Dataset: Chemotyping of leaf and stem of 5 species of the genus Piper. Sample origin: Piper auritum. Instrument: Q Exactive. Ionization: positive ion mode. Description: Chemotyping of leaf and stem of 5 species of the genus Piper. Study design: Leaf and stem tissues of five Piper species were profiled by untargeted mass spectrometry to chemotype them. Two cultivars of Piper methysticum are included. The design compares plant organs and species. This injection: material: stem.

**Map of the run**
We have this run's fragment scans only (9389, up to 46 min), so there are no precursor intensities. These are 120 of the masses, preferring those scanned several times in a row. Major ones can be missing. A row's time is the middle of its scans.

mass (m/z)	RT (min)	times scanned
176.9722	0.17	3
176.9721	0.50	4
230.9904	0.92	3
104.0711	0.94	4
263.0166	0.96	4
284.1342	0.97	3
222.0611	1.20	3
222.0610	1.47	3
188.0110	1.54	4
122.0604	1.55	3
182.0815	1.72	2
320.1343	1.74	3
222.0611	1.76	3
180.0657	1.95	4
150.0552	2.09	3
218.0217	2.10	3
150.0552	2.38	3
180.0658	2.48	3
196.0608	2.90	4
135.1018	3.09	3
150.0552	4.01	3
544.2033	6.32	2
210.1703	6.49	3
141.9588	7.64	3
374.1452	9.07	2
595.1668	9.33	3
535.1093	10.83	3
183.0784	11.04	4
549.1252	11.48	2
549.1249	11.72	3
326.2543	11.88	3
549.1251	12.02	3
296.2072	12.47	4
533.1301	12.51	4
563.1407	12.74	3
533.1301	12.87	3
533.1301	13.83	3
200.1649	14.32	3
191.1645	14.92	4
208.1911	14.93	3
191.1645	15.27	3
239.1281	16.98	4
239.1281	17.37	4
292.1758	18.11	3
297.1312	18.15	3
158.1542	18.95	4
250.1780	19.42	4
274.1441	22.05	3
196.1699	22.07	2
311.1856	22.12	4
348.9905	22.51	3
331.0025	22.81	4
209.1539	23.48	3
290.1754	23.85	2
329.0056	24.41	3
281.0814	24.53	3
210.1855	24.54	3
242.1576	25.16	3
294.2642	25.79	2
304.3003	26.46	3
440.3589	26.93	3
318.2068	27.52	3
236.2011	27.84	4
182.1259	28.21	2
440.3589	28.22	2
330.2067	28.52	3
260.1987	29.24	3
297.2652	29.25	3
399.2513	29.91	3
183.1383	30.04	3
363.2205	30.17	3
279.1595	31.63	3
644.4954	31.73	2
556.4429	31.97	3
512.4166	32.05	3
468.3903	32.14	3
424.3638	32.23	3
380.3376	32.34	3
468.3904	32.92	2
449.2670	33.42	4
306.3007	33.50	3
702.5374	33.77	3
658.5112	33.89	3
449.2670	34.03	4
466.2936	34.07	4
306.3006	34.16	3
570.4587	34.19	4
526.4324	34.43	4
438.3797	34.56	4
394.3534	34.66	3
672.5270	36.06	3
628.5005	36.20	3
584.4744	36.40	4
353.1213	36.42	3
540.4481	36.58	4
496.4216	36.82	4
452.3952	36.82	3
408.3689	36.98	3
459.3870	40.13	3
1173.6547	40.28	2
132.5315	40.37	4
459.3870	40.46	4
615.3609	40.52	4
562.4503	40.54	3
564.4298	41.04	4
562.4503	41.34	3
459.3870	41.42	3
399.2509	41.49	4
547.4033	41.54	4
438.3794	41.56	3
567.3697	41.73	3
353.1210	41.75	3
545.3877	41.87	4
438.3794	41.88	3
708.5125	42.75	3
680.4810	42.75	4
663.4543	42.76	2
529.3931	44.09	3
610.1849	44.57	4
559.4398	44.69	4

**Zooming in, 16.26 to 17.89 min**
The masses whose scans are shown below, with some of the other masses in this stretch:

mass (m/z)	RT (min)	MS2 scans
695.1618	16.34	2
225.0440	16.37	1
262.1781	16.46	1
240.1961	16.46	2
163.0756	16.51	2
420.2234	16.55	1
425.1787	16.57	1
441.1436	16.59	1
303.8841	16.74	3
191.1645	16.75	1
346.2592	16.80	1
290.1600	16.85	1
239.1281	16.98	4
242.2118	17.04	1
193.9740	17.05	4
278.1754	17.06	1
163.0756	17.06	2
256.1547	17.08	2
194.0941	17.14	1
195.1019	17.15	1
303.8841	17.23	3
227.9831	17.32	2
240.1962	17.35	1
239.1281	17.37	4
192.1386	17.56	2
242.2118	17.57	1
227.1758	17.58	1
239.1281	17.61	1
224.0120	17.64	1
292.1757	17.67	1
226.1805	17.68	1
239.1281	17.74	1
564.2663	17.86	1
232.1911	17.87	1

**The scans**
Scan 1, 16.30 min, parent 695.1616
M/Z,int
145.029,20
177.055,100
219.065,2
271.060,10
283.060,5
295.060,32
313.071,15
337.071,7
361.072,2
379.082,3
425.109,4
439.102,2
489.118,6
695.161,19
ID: Ion C34H31O16+, likely [M+H]+ of C34H30O16; structure open. (p = 0.96). Class: Flavonoids.
Fragment ions: 145.029: C9H5O2+; 177.055: C10H9O3+; 271.060: C15H11O5+; 283.060: C16H11O5+; 295.060: C17H11O5+; 313.071: C17H13O6+; 337.071: C19H13O6+; 489.118: C27H21O9+; 695.161: C34H31O16+ (precursor)
Structure candidates for C34H30O16 [M+H]+, most likely first: COc1cc(C=CC(=O)OC2C(c3c(O)cc(O)c4c(=O)cc(-c5ccc(O)cc5)oc34)OC(COC(=O)CC(=O)O)C(O)C2O)ccc1O (in silico), p=0.17; COc1cc(C=CC(=O)OC2C(c3c(O)cc4oc(-c5ccc(O)cc5)cc(=O)c4c3O)OC(COC(=O)CC(=O)O)C(O)C2O)ccc1O (in silico), p=0.03; something else, p=0.80

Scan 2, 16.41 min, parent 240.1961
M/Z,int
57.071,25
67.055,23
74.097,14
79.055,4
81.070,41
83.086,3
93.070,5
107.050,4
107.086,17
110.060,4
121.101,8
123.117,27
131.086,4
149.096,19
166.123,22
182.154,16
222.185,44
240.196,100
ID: Tentatively the lipid FA 10:2;O amide of isobutylamine (C14H25NO2, [M+H]+). (p = 0.53).
Fragment ions: 57.071: C4H9+; 67.055: C5H7+; 74.097: C4H12N+; 79.055: C6H7+; 81.070: C6H9+; 83.086: C6H11+; 93.070: C7H9+; 107.050: C7H7O+; 107.086: C8H11+; 110.060: C6H8NO+; 121.101: C9H13+; 123.117: C9H15+; 131.086: C10H11+; 166.123: C10H16NO+; 182.154: C11H20NO+; 222.185: C14H24NO+; 240.196: C14H26NO2+ (precursor)

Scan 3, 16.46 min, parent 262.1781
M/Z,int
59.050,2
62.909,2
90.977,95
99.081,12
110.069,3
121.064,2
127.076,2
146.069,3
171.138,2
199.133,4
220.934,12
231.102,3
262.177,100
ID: Appears at about the same time as scan 2, and together they fit one molecule, C14H25NO2, as [M+H]+ there and [M+Na]+ here. The ion is then C14H25NNaO2+.

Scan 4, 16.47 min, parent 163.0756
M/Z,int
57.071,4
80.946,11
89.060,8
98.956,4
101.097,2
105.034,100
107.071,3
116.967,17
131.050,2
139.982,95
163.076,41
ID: The ion is C10H11O2+.

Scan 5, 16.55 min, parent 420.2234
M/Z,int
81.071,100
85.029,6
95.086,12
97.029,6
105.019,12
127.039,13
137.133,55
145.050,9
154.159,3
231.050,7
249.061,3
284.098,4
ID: Tentatively C=CC(C)(CCC=C(C)C)OC1OC(COC(=O)CC(=O)O)C(O)C(O)C1O or a related isomer (C19H30O9, [M+NH4]+). (p = 0.51).
Fragment ions: 81.071: C6H9+; 85.029: C4H5O2+; 95.086: C7H11+; 97.029: C5H5O2+; 105.019: C3H5O4+; 127.039: C6H7O3+; 137.133: C10H17+; 145.050: C6H9O4+; 231.050: C9H11O7+; 284.098: C9H18NO9+
Structure candidates for C19H30O9 [M+NH4]+, most likely first: C=CC(C)(CCC=C(C)C)OC1OC(COC(=O)CC(=O)O)C(O)C(O)C1O, p=0.32; CC(C)=CCCC(C)=CCOC1OC(COC(=O)CC(=O)O)C(O)C(O)C1O, p=0.32; something else, p=0.36

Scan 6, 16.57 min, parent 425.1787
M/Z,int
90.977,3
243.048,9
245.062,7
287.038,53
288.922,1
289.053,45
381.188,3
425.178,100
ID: Comes out with scan 5, and the two masses fit one molecule, C19H30O9, as [M+NH4]+ there and [M+Na]+ here. That would make the ion C19H30NaO9+.
Fragment ions: 243.048: C8H12NaO7+; 245.062: C8H14NaO7+; 287.038: C9H12NaO9+; 289.053: C9H14NaO9+; 381.188: C18H30NaO7+; 425.178: C19H30NaO9+ (precursor)
Structure candidates for C19H30O9 [M+Na]+, most likely first: C=CC(C)(CCC=C(C)C)OC1OC(COC(=O)CC(=O)O)C(O)C(O)C1O, p=0.49; CC(C)=CCCC(C)=CCOC1OC(COC(=O)CC(=O)O)C(O)C(O)C1O, p=0.18; something else, p=0.33

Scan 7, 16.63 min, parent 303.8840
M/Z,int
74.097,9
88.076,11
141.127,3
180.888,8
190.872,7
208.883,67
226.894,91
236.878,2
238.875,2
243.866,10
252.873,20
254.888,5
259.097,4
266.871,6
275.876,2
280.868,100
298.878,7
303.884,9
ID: Reads as inorganic or metal-containing ion. (p = 0.80)

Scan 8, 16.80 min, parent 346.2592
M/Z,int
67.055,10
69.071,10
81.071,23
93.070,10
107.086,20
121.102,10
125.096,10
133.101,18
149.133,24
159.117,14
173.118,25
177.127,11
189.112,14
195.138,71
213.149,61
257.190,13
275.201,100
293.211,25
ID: Ion C18H36NO5+, likely [M+NH4]+ of C18H32O5; structure open. (p = 0.98). Class: Fatty Acyls.
Fragment ions: 67.055: C5H7+; 69.071: C5H9+; 81.071: C6H9+; 93.070: C7H9+; 107.086: C8H11+; 121.102: C9H13+; 125.096: C8H13O+; 133.101: C10H13+; 149.133: C11H17+; 159.117: C12H15+; 173.118: C9H17O3+; 177.127: C12H17O+; 189.112: C9H17O4+; 213.149: C12H21O3+; 257.190: C18H25O+; 275.201: C18H27O2+; 293.211: C18H29O3+

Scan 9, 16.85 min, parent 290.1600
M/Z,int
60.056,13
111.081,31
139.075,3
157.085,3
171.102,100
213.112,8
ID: Ion C13H24NO6+, likely [M+NH4]+ of C13H20O6; structure open. (p = 0.75). Class: Carboxylic acids and derivatives.
Fragment ions: 111.081: C7H11O+; 171.102: C9H15O3+; 213.112: C11H17O4+

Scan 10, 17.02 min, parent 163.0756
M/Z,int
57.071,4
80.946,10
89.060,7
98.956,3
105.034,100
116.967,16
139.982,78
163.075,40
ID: The ion is C10H11O2+. Possibly formed in the source. (p = 1.00).
Fragment ions: 105.034: C7H5O+; 163.075: C10H11O2+ (precursor)

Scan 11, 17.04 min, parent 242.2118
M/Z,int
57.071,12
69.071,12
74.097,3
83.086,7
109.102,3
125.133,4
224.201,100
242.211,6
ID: The ion is C14H28NO2+. (p = 1.00).
Fragment ions: 57.071: C4H9+; 69.071: C5H9+; 83.086: C6H11+; 125.133: C9H17+; 224.201: C14H26NO+; 242.211: C14H28NO2+ (precursor)
Structure candidates for C14H27NO2 [M+H]+, most likely first: 14-aminotetradec-9-enoic acid, NCCCCC=CCCCCCCCC(=O)O, p=0.10; something else, p=0.90

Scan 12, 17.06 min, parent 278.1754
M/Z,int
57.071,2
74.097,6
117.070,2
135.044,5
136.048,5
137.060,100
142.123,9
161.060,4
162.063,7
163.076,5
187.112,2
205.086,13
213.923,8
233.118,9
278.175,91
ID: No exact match. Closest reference: N-Isobutyl-5-(1,3-benzodioxol-5-yl)-4-pentenamide, CC(C)CNC(=O)CCC=Cc1ccc2c(c1)OCO2 ([M+H]+ 276.1594), shifted by +2.0157 (+H2). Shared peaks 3, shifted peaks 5. Likely C16H23NO3, observed as [M+H]+. Most simply two more hydrogens (a reduced form), position undetermined. The scaffold is a hypothesis.
Fragment ions: 57.071: C4H9+; 74.097: C4H12N+; 117.070: C9H9+; 135.044: C8H7O2+; 137.060: C8H9O2+; 161.060: C10H9O2+; 163.076: C10H11O2+; 205.086: C12H13O3+; 278.175: C16H24NO3+ (precursor)

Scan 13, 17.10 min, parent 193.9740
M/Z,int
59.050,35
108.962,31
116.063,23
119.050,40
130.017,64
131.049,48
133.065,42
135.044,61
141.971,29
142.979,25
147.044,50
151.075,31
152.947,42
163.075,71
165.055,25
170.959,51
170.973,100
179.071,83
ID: Formula: undetermined. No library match.

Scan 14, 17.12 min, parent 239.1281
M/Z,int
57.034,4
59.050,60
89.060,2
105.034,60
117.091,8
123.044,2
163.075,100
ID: Ion C13H19O4+, likely [M+H]+ of C13H18O4; structure open. (p = 0.98).
Fragment ions: 59.050: C3H7O+; 105.034: C7H5O+; 117.091: C6H13O2+; 163.075: C10H11O2+
Structure candidates for C13H18O4 [M+H]+, most likely first: 2-[2-(2-methoxyethoxy)ethoxy]-1-phenylethanone, COCCOCCOCC(=O)c1ccccc1, p=0.14; 1-(2-hydroxypropoxy)propan-2-yl benzoate, CC(O)COCC(C)OC(=O)c1ccccc1, p=0.09; something else, p=0.77

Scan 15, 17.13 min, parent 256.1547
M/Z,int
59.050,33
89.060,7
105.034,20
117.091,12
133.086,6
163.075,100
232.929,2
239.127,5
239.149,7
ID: Ion C13H22NO4+, likely [M+NH4]+ of C13H18O4; structure open. (p = 0.97). Class: Benzene and substituted derivatives.
Fragment ions: 59.050: C3H7O+; 89.060: C4H9O2+; 105.034: C7H5O+; 117.091: C6H13O2+; 133.086: C6H13O3+; 163.075: C10H11O2+; 239.127: C13H19O4+
Structure candidates for C13H18O4 [M+NH4]+, most likely first: 1-(2-hydroxypropoxy)propan-2-yl benzoate, CC(O)COCC(C)OC(=O)c1ccccc1, p=0.13; 1-(1-hydroxypropan-2-yloxy)propan-2-yl benzoate, CC(CO)OCC(C)OC(=O)c1ccccc1, p=0.10; 2-(2-hydroxypropoxy)propyl benzoate, CC(O)COC(C)COC(=O)c1ccccc1, p=0.04; 2-(1-hydroxypropan-2-yloxy)propyl benzoate, CC(CO)OC(C)COC(=O)c1ccccc1, p=0.03; something else, p=0.70

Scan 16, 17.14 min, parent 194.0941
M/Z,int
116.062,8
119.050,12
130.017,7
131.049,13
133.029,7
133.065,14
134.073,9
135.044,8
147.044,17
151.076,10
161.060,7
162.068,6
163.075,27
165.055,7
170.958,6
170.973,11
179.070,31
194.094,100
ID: Likely calcium adduct ion: CaC5H18N2O3+. (p = 0.54)

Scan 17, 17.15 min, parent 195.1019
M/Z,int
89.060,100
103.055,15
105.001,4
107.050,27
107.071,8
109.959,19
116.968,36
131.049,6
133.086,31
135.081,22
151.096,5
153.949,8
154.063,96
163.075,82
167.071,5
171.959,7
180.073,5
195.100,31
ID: Tentatively Methoxyeugenol, C=CCc1cc(OC)c(O)c(OC)c1 or a related isomer (C11H14O3, [M+H]+). (p = 0.61). Class: Phenols.
Fragment ions: 103.055: C8H7+; 107.050: C7H7O+; 107.071: C4H11O3+; 131.049: C9H7O+; 135.081: C9H11O+; 154.063: C8H10O3+•; 163.075: C10H11O2+; 167.071: C9H11O3+; 195.100: C11H15O3+ (precursor)
Structure candidates for C11H14O3 [M+H]+, most likely first: Methoxyeugenol, C=CCc1cc(OC)c(O)c(OC)c1, p=0.19; 2,5-Dimethoxy-4-(2-propenyl)phenol, C=CCc1cc(OC)c(O)cc1OC, p=0.11; C=CCc1cc(O)c(OC)c(OC)c1, p=0.05; something else, p=0.65

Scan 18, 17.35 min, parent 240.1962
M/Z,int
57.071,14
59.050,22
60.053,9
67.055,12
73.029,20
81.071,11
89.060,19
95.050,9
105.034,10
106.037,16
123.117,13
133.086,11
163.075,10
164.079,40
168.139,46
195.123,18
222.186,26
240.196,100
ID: Best ion formula, uncertain: C14H26NO2+. (p = 0.90).
Fragment ions: 57.071: C4H9+; 59.050: C3H7O+; 67.055: C5H7+; 73.029: C3H5O2+; 81.071: C6H9+; 95.050: C6H7O+; 105.034: C7H5O+; 123.117: C9H15+; 168.139: C10H18NO+; 222.186: C14H24NO+; 240.196: C14H26NO2+ (precursor)

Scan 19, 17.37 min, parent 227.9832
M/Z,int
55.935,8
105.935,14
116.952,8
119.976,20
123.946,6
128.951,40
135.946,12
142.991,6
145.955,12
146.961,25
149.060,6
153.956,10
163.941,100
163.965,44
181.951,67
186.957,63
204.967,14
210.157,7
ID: Reads as inorganic or metal-containing ion. (p = 0.80)

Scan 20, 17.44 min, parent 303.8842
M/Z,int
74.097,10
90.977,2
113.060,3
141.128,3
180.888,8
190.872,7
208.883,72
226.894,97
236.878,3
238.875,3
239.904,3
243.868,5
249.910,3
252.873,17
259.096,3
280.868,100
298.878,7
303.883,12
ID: Reads as inorganic or metal-containing ion. (p = 0.80)

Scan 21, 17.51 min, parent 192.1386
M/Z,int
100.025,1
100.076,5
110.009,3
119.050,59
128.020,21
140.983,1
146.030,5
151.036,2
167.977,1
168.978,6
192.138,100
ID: The ion is C12H18NO+. (p = 1.00). Class: Benzene and substituted derivatives.
Fragment ions: 100.076: C5H10NO+; 119.050: C8H7O+; 192.138: C12H18NO+ (precursor)

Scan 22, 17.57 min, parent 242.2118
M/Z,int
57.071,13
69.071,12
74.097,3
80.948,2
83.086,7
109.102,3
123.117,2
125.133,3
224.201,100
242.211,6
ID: The ion is C14H28NO2+. (p = 1.00).
Fragment ions: 57.071: C4H9+; 69.071: C5H9+; 83.086: C6H11+; 224.201: C14H26NO+; 242.211: C14H28NO2+ (precursor)
Structure candidates for C14H27NO2 [M+H]+, most likely first: 14-aminotetradec-9-enoic acid, NCCCCC=CCCCCCCCC(=O)O, p=0.10; something else, p=0.90

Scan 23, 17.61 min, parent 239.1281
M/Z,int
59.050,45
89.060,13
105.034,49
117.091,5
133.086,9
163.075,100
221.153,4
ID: Ion C13H19O4+, likely [M+H]+ of C13H18O4; structure open. (p = 0.97).
Fragment ions: 59.050: C3H7O+; 89.060: C4H9O2+; 105.034: C7H5O+; 117.091: C6H13O2+; 133.086: C6H13O3+; 163.075: C10H11O2+
Structure candidates for C13H18O4 [M+H]+, most likely first: 2-[2-(2-methoxyethoxy)ethoxy]-1-phenylethanone, COCCOCCOCC(=O)c1ccccc1, p=0.14; 1-(2-hydroxypropoxy)propan-2-yl benzoate, CC(O)COCC(C)OC(=O)c1ccccc1, p=0.09; something else, p=0.77

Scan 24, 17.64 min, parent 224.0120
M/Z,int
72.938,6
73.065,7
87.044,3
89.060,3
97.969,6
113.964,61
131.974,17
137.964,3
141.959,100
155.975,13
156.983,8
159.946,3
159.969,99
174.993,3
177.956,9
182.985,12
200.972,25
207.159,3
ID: Reads as inorganic or metal-containing ion. (p = 0.80)

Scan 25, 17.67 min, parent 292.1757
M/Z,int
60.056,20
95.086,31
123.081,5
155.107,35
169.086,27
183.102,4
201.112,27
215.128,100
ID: Ion C13H26NO6+, likely [M+NH4]+ of C13H22O6; structure open. (p = 0.91). Class: Carboxylic acids and derivatives. This scan alone may not settle the call.
Fragment ions: 95.086: C7H11+; 123.081: C8H11O+; 155.107: C9H15O2+; 201.112: C10H17O4+; 215.128: C11H19O4+
Structure candidates for C13H22O6 [M+NH4]+, most likely first: 2,2-bis(acetyloxymethyl)pentyl acetate, CCCC(COC(C)=O)(COC(C)=O)COC(C)=O, p=0.09; CCCCC(OC(C)=O)C(COC(C)=O)OC(C)=O (in silico), p=0.08; (3,5-diacetyloxy-2,4-dimethylpentyl) acetate, CC(=O)OCC(C)C(OC(C)=O)C(C)COC(C)=O, p=0.03; 4,5-diacetyloxyheptan-3-yl acetate, CCC(OC(C)=O)C(OC(C)=O)C(CC)OC(C)=O, p=0.03; something else, p=0.77

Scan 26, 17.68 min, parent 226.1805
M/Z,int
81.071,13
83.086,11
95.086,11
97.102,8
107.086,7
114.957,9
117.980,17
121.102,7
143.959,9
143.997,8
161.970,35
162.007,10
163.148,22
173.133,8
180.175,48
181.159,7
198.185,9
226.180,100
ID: The ion is C13H24NO2+. (p = 1.00).
Fragment ions: 81.071: C6H9+; 83.086: C6H11+; 95.086: C7H11+; 97.102: C7H13+; 107.086: C8H11+; 121.102: C9H13+; 163.148: C12H19+; 173.133: C13H17+; 180.175: C12H22N+; 181.159: C12H21O+; 198.185: C12H24NO+; 226.180: C13H24NO2+ (precursor)
Structure candidates, most likely first: 13-amino-13-oxotridecanoic acid, NC(=O)CCCCCCCCCCCC(=O)O as [M+H-H2O]+ (in silico), p=0.09; azacyclotetradecane-2,14-dione, O=C1CCCCCCCCCCCC(=O)N1 as [M+H]+, p=0.05; something else, p=0.86

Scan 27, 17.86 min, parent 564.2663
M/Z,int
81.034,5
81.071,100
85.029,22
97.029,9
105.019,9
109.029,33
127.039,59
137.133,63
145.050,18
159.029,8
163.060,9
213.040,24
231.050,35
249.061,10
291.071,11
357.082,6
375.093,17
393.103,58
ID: Ion C25H42NO13+, likely [M+NH4]+ of C25H38O13; structure open. (p = 0.99).
Fragment ions: 81.034: C5H5O+; 81.071: C6H9+; 85.029: C4H5O2+; 97.029: C5H5O2+; 105.019: C3H5O4+; 109.029: C6H5O2+; 127.039: C6H7O3+; 137.133: C10H17+; 145.050: C6H9O4+; 159.029: C6H7O5+; 163.060: C6H11O5+; 213.040: C9H9O6+; 231.050: C9H11O7+; 249.061: C9H13O8+; 291.071: C11H15O9+; 375.093: C15H19O11+; 393.103: C15H21O12+

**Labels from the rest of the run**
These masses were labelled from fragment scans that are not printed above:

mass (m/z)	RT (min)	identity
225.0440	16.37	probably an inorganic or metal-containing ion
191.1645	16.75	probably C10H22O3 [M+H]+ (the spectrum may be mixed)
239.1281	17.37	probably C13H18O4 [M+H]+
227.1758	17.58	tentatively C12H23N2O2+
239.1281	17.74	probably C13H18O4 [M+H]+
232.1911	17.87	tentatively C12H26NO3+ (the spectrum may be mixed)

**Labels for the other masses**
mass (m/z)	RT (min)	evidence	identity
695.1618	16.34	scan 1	probably C34H30O16 [M+H]+
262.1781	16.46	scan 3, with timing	probably [M+Na]+ of the molecule that gives 240.1961 (tentatively FA 10:2;O amide of isobutylamine)
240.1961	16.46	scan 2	tentatively FA 10:2;O amide of isobutylamine, C14H25NO2 [M+H]+
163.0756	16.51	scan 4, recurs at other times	probably C10H11O2+ (perhaps background, or a peak's tail)
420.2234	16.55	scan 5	tentatively C=CC(C)(CCC=C(C)C)OC1OC(COC(=O)CC(=O)O)C(O)C(O)C1O or an isomer, C19H30O9 [M+NH4]+
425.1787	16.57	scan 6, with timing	probably [M+Na]+ of the molecule that gives 420.2234 (C19H30O9)
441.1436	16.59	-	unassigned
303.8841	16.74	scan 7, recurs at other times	probably an inorganic or metal-containing ion (perhaps background, or a peak's tail)
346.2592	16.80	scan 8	probably C18H32O5 [M+NH4]+
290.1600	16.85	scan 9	probably C13H20O6 [M+NH4]+
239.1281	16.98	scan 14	probably C13H18O4 [M+H]+
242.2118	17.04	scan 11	C14H28NO2+
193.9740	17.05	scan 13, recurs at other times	unassigned (perhaps background, or a peak's tail)
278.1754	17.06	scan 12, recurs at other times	probably C16H23NO3 [M+H]+ (perhaps background, or a peak's tail)
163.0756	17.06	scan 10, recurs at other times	C10H11O2+ (perhaps background, or a peak's tail)
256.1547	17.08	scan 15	probably C13H18O4 [M+NH4]+
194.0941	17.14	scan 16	probably a calcium adduct ion
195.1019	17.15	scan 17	tentatively Methoxyeugenol or an isomer, C11H14O3 [M+H]+
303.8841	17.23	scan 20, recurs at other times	probably an inorganic or metal-containing ion (perhaps background, or a peak's tail)
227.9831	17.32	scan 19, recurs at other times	probably an inorganic or metal-containing ion (perhaps background, or a peak's tail)
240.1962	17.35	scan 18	tentatively C14H26NO2+
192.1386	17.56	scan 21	C12H18NO+
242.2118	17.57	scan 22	C14H28NO2+
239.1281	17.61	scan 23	probably C13H18O4 [M+H]+
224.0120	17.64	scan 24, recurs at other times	probably an inorganic or metal-containing ion (perhaps background, or a peak's tail)
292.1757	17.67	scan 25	probably C13H22O6 [M+NH4]+
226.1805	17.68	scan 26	C13H24NO2+
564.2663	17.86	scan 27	probably C25H38O13 [M+NH4]+

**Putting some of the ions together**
- At 16.46 min, 2 masses probably come from one molecule, tentatively FA 10:2;O amide of isobutylamine (C14H25NO2): 240.1961 [M+H]+ and 262.1781 [M+Na]+.
- At 16.55 min, 2 masses probably come from one molecule, tentatively C=CC(C)(CCC=C(C)C)OC1OC(COC(=O)CC(=O)O)C(O)C(O)C1O or an isomer (C19H30O9): 420.2234 [M+NH4]+ and 425.1787 [M+Na]+.